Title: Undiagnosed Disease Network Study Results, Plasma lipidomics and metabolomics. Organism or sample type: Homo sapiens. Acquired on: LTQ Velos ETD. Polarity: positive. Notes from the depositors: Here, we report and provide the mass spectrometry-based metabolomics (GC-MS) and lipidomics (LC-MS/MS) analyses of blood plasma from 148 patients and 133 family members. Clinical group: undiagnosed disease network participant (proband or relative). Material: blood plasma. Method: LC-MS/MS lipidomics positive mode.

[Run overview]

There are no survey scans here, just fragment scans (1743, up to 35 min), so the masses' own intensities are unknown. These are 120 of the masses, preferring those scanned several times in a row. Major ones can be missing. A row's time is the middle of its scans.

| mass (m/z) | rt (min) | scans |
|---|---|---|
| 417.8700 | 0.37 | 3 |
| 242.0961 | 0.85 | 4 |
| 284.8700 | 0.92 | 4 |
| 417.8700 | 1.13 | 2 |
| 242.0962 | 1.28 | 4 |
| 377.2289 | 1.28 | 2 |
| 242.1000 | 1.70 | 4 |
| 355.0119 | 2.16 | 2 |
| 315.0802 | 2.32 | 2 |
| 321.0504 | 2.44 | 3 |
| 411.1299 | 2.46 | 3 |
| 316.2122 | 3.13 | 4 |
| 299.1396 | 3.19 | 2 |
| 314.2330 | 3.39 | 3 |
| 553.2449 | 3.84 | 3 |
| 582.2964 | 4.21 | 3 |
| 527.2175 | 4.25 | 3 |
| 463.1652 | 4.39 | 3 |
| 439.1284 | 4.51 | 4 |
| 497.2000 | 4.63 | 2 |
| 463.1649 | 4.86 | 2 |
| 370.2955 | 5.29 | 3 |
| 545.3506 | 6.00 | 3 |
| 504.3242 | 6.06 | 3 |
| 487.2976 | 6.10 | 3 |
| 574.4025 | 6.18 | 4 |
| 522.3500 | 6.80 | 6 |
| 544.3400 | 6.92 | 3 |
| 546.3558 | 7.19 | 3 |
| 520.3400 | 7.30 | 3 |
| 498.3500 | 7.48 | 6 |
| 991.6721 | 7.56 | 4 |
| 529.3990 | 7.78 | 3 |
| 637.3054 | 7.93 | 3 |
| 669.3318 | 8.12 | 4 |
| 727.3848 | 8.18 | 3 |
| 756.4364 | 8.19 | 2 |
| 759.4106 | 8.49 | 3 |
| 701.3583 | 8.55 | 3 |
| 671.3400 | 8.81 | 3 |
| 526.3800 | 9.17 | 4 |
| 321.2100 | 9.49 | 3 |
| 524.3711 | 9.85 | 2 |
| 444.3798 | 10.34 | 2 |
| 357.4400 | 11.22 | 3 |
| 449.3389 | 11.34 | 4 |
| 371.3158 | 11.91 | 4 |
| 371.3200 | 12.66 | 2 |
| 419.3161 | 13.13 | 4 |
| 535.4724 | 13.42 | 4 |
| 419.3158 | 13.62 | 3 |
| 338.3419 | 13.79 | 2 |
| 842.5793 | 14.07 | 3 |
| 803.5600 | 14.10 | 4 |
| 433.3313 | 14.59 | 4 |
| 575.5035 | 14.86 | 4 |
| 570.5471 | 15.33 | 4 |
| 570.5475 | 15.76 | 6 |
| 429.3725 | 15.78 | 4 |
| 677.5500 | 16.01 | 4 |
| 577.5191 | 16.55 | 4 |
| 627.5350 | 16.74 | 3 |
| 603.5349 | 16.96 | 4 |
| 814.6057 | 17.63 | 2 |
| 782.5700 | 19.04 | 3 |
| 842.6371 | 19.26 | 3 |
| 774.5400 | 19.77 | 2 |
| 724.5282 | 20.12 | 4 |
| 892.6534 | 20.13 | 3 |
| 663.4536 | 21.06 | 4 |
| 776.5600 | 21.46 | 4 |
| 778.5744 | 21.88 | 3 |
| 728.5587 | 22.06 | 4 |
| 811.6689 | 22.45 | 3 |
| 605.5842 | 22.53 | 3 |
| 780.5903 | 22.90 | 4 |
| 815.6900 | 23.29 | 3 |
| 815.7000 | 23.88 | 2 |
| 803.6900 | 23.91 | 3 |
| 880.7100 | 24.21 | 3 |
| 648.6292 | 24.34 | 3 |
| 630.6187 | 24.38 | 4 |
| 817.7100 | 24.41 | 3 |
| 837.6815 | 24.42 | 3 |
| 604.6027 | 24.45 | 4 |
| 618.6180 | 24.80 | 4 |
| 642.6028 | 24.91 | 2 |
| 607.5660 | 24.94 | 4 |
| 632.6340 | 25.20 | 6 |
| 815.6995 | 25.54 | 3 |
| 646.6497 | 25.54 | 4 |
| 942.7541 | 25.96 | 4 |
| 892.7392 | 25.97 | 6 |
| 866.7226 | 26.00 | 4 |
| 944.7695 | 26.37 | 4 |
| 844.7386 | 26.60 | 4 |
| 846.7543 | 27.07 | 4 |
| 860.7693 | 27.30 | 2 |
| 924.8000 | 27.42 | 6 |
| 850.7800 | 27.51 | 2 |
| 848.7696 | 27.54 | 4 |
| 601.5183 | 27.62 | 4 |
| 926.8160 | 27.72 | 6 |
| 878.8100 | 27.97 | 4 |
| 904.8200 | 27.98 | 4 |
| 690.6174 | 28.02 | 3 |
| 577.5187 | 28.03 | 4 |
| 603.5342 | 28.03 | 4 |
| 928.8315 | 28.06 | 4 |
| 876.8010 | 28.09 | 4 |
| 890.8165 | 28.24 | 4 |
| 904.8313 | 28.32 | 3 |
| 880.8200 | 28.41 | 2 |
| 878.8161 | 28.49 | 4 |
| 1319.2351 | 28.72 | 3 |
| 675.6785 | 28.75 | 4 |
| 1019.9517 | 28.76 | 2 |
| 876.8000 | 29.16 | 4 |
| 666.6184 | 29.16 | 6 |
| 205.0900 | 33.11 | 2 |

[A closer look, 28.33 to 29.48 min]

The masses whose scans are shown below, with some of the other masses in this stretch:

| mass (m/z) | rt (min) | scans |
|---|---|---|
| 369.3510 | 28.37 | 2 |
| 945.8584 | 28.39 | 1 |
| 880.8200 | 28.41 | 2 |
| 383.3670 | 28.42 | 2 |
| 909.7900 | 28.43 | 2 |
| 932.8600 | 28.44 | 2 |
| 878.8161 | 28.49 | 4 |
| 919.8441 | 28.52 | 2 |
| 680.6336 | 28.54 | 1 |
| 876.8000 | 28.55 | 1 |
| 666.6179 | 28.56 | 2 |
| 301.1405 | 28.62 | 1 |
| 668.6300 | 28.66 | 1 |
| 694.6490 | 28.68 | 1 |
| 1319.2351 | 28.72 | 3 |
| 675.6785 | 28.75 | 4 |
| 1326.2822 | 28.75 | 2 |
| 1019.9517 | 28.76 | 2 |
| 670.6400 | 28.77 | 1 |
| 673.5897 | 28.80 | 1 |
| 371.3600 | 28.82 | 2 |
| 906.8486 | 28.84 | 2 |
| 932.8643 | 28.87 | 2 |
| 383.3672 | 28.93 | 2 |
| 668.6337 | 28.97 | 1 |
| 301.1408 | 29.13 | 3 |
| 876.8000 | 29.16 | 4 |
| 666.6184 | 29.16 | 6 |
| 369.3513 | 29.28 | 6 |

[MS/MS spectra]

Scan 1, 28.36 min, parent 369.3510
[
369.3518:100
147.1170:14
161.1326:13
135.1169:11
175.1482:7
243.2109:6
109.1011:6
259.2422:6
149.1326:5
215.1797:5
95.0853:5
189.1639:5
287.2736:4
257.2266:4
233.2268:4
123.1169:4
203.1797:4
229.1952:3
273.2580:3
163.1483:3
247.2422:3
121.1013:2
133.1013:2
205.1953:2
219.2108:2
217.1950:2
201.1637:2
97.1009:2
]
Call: Ion formula C27H45+; adduct and structure open. (p = 1.00). Likely class: Steroids and steroid derivatives.
Assigned peaks: 369.3518 precursor; 287.2736 C21H35+ (loss of C6H10); 273.2580 C20H33+ (loss of C7H12); 259.2422 C19H31+ (loss of C8H14); 257.2266 C19H29+ (loss of C8H16); 247.2422 C18H31+ (loss of C9H14); 243.2109 C18H27+ (loss of C9H18); 233.2268 C17H29+ (loss of C10H16); 229.1952 C17H25+ (loss of C10H20); 219.2108 C16H27+ (loss of C11H18); 217.1950 C16H25+ (loss of C11H20); 215.1797 C16H23+ (loss of C11H22); 205.1953 C15H25+ (loss of C12H20); 203.1797 C15H23+ (loss of C12H22); 201.1637 C15H21+ (loss of C12H24); 189.1639 C14H21+ (loss of C13H24); 175.1482 C13H19+ (loss of C14H26); 163.1483 C12H19+; 161.1326 C12H17+; 149.1326 C11H17+; 147.1170 C11H15+; 135.1169 C10H15+; 133.1013 C10H13+; 123.1169 C9H15+; 121.1013 C9H13+; 109.1011 C8H13+; 97.1009 C7H13+; 95.0853 C7H11+

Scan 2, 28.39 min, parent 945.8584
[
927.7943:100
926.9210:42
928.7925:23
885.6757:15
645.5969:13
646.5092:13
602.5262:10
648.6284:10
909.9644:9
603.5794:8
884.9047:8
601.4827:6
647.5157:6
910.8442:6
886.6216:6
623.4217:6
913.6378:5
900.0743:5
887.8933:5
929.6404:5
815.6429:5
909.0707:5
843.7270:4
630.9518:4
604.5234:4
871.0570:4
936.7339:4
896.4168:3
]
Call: Best ion formula, uncertain: C59H113N2O6+. This ion alone may not settle the call. Much of the strong signal is not assigned to this ion.

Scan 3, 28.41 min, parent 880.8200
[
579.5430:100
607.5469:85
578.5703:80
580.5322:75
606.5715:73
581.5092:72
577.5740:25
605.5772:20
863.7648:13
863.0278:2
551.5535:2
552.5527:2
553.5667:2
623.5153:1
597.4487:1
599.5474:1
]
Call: Best ion formula, uncertain: C55H108NO6+. What was isolated is the M+2 isotope of that ion.

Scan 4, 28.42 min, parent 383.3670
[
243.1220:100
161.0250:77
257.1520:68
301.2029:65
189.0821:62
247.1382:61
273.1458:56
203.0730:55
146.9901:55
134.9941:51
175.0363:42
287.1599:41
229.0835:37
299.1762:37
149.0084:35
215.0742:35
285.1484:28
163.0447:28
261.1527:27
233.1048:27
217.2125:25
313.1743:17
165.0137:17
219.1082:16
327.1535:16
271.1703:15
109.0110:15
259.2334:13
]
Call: Ion formula C28H47+; adduct and structure open. A better scan would help confirm this. Much of the strong signal is not assigned to this ion.

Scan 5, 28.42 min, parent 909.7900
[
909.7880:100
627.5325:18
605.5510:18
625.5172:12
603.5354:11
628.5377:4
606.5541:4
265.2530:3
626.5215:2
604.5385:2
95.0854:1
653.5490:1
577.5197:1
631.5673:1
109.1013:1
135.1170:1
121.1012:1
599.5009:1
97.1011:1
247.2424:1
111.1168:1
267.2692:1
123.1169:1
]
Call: Ion C57H106NaO6+, likely [M+Na]+ of C57H106O6; structure open. (p = 0.96). Likely class: Glycerolipids.
Assigned peaks: 909.7880 precursor; 653.5490 C41H74NaO4+; 631.5673 C41H75O4+; 625.5172 C39H70NaO4+; 599.5009 C37H68NaO4+; 265.2530 C18H33O+; 135.1170 C10H15+; 121.1012 C9H13+; 109.1013 C8H13+; 97.1011 C7H13+; 95.0854 C7H11+

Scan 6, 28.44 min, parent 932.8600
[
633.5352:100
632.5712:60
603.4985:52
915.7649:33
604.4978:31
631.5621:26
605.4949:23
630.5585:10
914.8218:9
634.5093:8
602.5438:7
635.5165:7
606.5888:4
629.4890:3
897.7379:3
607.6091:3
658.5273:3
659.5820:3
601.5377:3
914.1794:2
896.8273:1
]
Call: Ion formula C59H114NO6+; adduct and structure open. A better scan would help confirm this.

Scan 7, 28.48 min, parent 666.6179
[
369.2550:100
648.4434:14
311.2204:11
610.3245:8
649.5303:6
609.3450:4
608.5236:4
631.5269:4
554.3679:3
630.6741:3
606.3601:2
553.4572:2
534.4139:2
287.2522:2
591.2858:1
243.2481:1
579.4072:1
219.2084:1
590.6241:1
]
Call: Best ion formula, uncertain: C45H80NO2+. A better scan would help confirm this. Much of the strong signal is not assigned to this ion.

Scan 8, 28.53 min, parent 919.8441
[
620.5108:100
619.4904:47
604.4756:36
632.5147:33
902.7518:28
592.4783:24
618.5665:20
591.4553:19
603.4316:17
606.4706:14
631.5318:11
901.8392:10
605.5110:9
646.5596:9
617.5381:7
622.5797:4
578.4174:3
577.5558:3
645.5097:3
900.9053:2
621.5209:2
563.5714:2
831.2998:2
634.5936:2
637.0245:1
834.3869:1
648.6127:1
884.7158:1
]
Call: Best ion formula, uncertain: C57H111N2O6+. This ion alone may not settle the call. Much of the strong signal is not assigned to this ion.

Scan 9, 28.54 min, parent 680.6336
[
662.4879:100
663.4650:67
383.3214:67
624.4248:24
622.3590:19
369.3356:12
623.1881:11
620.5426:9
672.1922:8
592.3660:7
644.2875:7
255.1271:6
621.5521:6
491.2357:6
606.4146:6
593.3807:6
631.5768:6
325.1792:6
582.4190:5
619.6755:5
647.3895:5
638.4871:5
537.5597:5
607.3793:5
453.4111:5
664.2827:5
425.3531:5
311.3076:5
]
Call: Best ion formula, uncertain: C46H82NO2+. A better scan would help confirm this. Much of the strong signal is not assigned to this ion.

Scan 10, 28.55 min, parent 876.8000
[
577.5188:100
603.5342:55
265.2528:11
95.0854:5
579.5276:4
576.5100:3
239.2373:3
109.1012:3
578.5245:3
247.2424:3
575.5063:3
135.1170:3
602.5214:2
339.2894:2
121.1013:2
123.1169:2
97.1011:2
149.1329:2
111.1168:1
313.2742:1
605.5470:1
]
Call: [M+NH4]+ of TG 52:2, C55H102O6 (rule-based lipid annotation). Sum composition; the individual chains are not resolved.
Assigned peaks: 603.5342 C39H71O4+; 577.5188 C37H69O4+; 265.2528 C18H33O+; 95.0854 C7H11+

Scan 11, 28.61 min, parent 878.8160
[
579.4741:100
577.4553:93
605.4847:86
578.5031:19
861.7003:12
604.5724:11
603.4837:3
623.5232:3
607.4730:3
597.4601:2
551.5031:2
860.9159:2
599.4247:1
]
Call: Ion formula C55H108NO6+; adduct and structure open. A better scan would help confirm this. Much of the strong signal is not assigned to this ion.

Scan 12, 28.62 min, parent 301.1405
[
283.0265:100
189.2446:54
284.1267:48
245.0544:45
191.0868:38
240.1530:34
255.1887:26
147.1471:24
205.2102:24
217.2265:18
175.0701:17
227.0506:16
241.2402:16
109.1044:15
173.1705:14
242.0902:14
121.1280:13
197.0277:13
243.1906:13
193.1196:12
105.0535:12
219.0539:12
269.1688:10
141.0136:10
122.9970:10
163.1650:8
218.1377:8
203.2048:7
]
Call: Ion formula C16H22NaO4+; adduct and structure open. A better scan would help confirm this. Much of the strong signal is not assigned to this ion.

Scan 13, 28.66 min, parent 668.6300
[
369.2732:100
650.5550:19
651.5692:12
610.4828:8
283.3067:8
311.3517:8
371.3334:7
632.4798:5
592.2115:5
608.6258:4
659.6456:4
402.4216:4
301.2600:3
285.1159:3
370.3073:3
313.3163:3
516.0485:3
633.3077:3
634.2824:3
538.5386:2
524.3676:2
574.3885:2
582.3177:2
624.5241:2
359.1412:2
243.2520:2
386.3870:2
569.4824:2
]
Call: Best ion formula, uncertain: C45H82NO2+. A better scan would help confirm this. Much of the strong signal is not assigned to this ion.

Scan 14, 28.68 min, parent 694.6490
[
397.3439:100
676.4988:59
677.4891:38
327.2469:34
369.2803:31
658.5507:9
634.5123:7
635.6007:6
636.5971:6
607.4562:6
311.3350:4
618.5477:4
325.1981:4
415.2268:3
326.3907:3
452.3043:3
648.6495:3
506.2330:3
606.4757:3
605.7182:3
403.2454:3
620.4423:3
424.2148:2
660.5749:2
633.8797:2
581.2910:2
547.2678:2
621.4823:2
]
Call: Best ion formula, uncertain: C47H84NO2+. A better scan would help confirm this.

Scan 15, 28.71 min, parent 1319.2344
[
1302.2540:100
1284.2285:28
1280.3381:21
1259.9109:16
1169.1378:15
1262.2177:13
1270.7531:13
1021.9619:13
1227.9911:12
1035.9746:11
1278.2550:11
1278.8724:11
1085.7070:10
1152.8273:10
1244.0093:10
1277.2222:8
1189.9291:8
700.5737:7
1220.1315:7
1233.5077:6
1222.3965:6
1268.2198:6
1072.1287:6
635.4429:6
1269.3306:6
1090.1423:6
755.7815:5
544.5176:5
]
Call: Best ion formula, uncertain: C90H160NO4+. This ion alone may not settle the call. Much of the strong signal is not assigned to this ion.

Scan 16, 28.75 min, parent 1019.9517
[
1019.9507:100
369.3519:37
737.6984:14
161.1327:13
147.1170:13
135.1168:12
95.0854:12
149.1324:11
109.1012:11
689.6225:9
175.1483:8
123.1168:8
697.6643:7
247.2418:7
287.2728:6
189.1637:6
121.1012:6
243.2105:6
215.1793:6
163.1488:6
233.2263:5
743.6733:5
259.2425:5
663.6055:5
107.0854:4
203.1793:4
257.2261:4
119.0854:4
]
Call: Ion C72H123O2+, likely [M+H]+ of C72H122O2; structure open. A better scan would help confirm this. (p = 0.71).
Assigned peaks: 1019.9507 precursor; 743.6733 C52H87O2+; 737.6984 C54H89+; 697.6643 C51H85+; 689.6225 C48H81O2+; 663.6055 C46H79O2+; 369.3519 C27H45+; 287.2728 C21H35+; 259.2425 C19H31+; 257.2261 C19H29+; 247.2418 C18H31+; 243.2105 C18H27+; 233.2263 C17H29+; 215.1793 C16H23+; 203.1793 C15H23+; 189.1637 C14H21+; 175.1483 C13H19+; 163.1488 C12H19+; 161.1327 C12H17+; 149.1324 C11H17+; 147.1170 C11H15+; 135.1168 C10H15+; 123.1168 C9H15+; 121.1012 C9H13+; 119.0854 C9H11+; 109.1012 C8H13+; 107.0854 C8H11+; 95.0854 C7H11+
Structure candidates for C72H122O2 [M+H]+, most likely first: CC(C)CCCC(C)C1CCC2C3CC=C4CC(CCCCCCCCC=CCCCCCCCC(=O)OC5CCC6(C)C(=CCC7C6CCC6(C)C(C(C)CCCC(C)C)CCC76)C5)CCC4(C)C3CCC12C, p=25%; none of these, p=75%

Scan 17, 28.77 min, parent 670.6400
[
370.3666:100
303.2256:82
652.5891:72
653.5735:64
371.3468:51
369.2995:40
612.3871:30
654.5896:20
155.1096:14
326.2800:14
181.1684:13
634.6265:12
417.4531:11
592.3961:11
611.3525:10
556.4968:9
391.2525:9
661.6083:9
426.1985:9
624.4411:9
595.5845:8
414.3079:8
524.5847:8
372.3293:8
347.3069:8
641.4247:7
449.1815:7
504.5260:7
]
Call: Best ion formula, uncertain: C45H82NO2+. What was isolated is the M+2 isotope of that ion.

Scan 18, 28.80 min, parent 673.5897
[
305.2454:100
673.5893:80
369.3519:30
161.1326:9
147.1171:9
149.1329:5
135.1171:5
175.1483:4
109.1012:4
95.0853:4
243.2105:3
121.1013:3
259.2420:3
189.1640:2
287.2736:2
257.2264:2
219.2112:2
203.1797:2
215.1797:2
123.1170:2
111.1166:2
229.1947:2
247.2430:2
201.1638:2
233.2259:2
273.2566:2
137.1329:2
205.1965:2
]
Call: Ion C45H78NaO2+, likely [M+Na]+ of C45H78O2; structure open. (p = 0.97). Likely class: Steroids and steroid derivatives.
Assigned peaks: 673.5893 precursor; 369.3519 C27H45+; 305.2454 C18H34NaO2+; 175.1483 C13H19+; 161.1326 C12H17+; 149.1329 C11H17+; 147.1171 C11H15+; 135.1171 C10H15+

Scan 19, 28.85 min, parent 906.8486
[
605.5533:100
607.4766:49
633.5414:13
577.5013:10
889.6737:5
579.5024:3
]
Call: Best ion formula, uncertain: C57H112NO6+. A better scan would help confirm this. (p = 0.74).
Assigned peaks: 605.5533 C39H73O4+

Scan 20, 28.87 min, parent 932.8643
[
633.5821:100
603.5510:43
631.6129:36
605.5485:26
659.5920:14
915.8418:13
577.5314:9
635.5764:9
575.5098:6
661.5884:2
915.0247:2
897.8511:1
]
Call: Ion C59H114NO6+, likely [M+NH4]+ of C59H110O6; structure open. (p = 0.94). Likely class: Glycerolipids.
Assigned peaks: 915.8418 C59H111O6+ (loss of NH3); 633.5821 C41H77O4+; 605.5485 C39H73O4+

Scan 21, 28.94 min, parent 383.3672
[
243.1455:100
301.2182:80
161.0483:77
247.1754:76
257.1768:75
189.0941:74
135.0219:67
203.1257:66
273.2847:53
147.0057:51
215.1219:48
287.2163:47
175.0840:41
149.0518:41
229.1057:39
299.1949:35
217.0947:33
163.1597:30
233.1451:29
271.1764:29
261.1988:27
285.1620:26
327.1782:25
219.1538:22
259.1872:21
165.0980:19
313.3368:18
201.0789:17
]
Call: Ion formula C28H47+; adduct and structure open. A better scan would help confirm this. Much of the strong signal is not assigned to this ion.

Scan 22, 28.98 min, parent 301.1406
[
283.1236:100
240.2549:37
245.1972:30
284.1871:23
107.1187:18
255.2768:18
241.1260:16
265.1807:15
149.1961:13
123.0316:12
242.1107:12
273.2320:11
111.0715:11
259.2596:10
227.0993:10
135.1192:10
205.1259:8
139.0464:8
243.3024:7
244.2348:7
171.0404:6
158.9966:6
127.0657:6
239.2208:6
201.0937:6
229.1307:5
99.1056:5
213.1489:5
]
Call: Best ion formula, uncertain: C16H22NaO4+. A better scan would help confirm this. Much of the strong signal is not assigned to this ion.

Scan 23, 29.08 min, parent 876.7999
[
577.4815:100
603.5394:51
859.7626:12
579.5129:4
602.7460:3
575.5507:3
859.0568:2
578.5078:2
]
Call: Ion C55H106NO6+, likely [M+NH4]+ of C55H102O6; structure open. (p = 0.78). Likely class: Glycerolipids. A better scan would help confirm this.
Assigned peaks: 577.4815 C36H65O5+

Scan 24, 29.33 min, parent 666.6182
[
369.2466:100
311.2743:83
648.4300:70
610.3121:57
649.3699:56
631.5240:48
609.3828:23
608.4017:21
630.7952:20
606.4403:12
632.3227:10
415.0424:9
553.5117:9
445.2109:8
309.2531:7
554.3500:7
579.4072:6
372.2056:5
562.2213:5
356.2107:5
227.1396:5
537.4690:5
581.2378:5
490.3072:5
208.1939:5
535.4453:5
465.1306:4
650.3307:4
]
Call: Best ion formula, uncertain: C45H80NO2+. A better scan would help confirm this. Much of the strong signal is not assigned to this ion.

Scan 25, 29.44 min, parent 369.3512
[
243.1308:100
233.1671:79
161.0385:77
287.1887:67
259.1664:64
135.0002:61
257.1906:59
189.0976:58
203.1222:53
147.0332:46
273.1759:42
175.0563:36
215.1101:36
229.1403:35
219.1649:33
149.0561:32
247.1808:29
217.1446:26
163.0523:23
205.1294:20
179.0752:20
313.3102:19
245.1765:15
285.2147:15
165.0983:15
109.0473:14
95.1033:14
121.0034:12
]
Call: Ion formula C27H45+; adduct and structure open. A better scan would help confirm this. Much of the strong signal is not assigned to this ion.

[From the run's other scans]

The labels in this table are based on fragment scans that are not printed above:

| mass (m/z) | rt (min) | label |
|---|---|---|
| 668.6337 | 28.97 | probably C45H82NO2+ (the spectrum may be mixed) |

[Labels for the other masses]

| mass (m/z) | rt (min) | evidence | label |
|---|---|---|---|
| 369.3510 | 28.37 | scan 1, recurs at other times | C27H45+ (perhaps background, or a peak's tail) |
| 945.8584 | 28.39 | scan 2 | tentatively C59H113N2O6+ (the spectrum may be mixed) |
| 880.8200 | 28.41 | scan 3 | perhaps an isotope peak of C55H108NO6+ |
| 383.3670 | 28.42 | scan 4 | probably C28H47+ (the spectrum may be mixed) |
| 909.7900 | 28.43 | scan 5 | probably C57H106O6 [M+Na]+ |
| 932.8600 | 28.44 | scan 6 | probably C59H114NO6+ |
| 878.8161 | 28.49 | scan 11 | probably C55H108NO6+ (the spectrum may be mixed) |
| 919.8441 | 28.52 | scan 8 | tentatively C57H111N2O6+ (the spectrum may be mixed) |
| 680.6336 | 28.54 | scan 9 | tentatively C46H82NO2+ (the spectrum may be mixed) |
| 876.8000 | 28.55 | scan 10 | TG 52:2, C55H102O6 [M+NH4]+ |
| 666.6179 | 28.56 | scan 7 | tentatively C45H80NO2+ (the spectrum may be mixed) |
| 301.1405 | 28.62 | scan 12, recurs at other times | probably C16H22NaO4+ (the spectrum may be mixed) (perhaps background, or a peak's tail) |
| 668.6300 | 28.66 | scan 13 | tentatively C45H82NO2+ (the spectrum may be mixed) |
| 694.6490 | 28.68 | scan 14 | tentatively C47H84NO2+ |
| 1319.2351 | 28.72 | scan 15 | tentatively C90H160NO4+ (the spectrum may be mixed) |
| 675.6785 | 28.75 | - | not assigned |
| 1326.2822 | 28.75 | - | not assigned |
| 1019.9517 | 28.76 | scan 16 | probably C72H122O2 [M+H]+ |
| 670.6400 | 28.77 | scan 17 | perhaps an isotope peak of C45H82NO2+ |
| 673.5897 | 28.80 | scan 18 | probably C45H78O2 [M+Na]+ |
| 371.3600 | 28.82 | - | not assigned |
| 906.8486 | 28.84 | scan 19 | tentatively C57H112NO6+ |
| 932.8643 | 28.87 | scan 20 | probably C59H110O6 [M+NH4]+ |
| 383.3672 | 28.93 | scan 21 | probably C28H47+ (the spectrum may be mixed) |
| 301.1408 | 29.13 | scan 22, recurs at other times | tentatively C16H22NaO4+ (the spectrum may be mixed) (perhaps background, or a peak's tail) |
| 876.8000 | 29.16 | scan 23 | probably C55H102O6 [M+NH4]+ |
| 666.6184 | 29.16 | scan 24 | tentatively C45H80NO2+ (the spectrum may be mixed) |
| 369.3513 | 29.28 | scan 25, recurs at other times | probably C27H45+ (the spectrum may be mixed) (perhaps background, or a peak's tail) |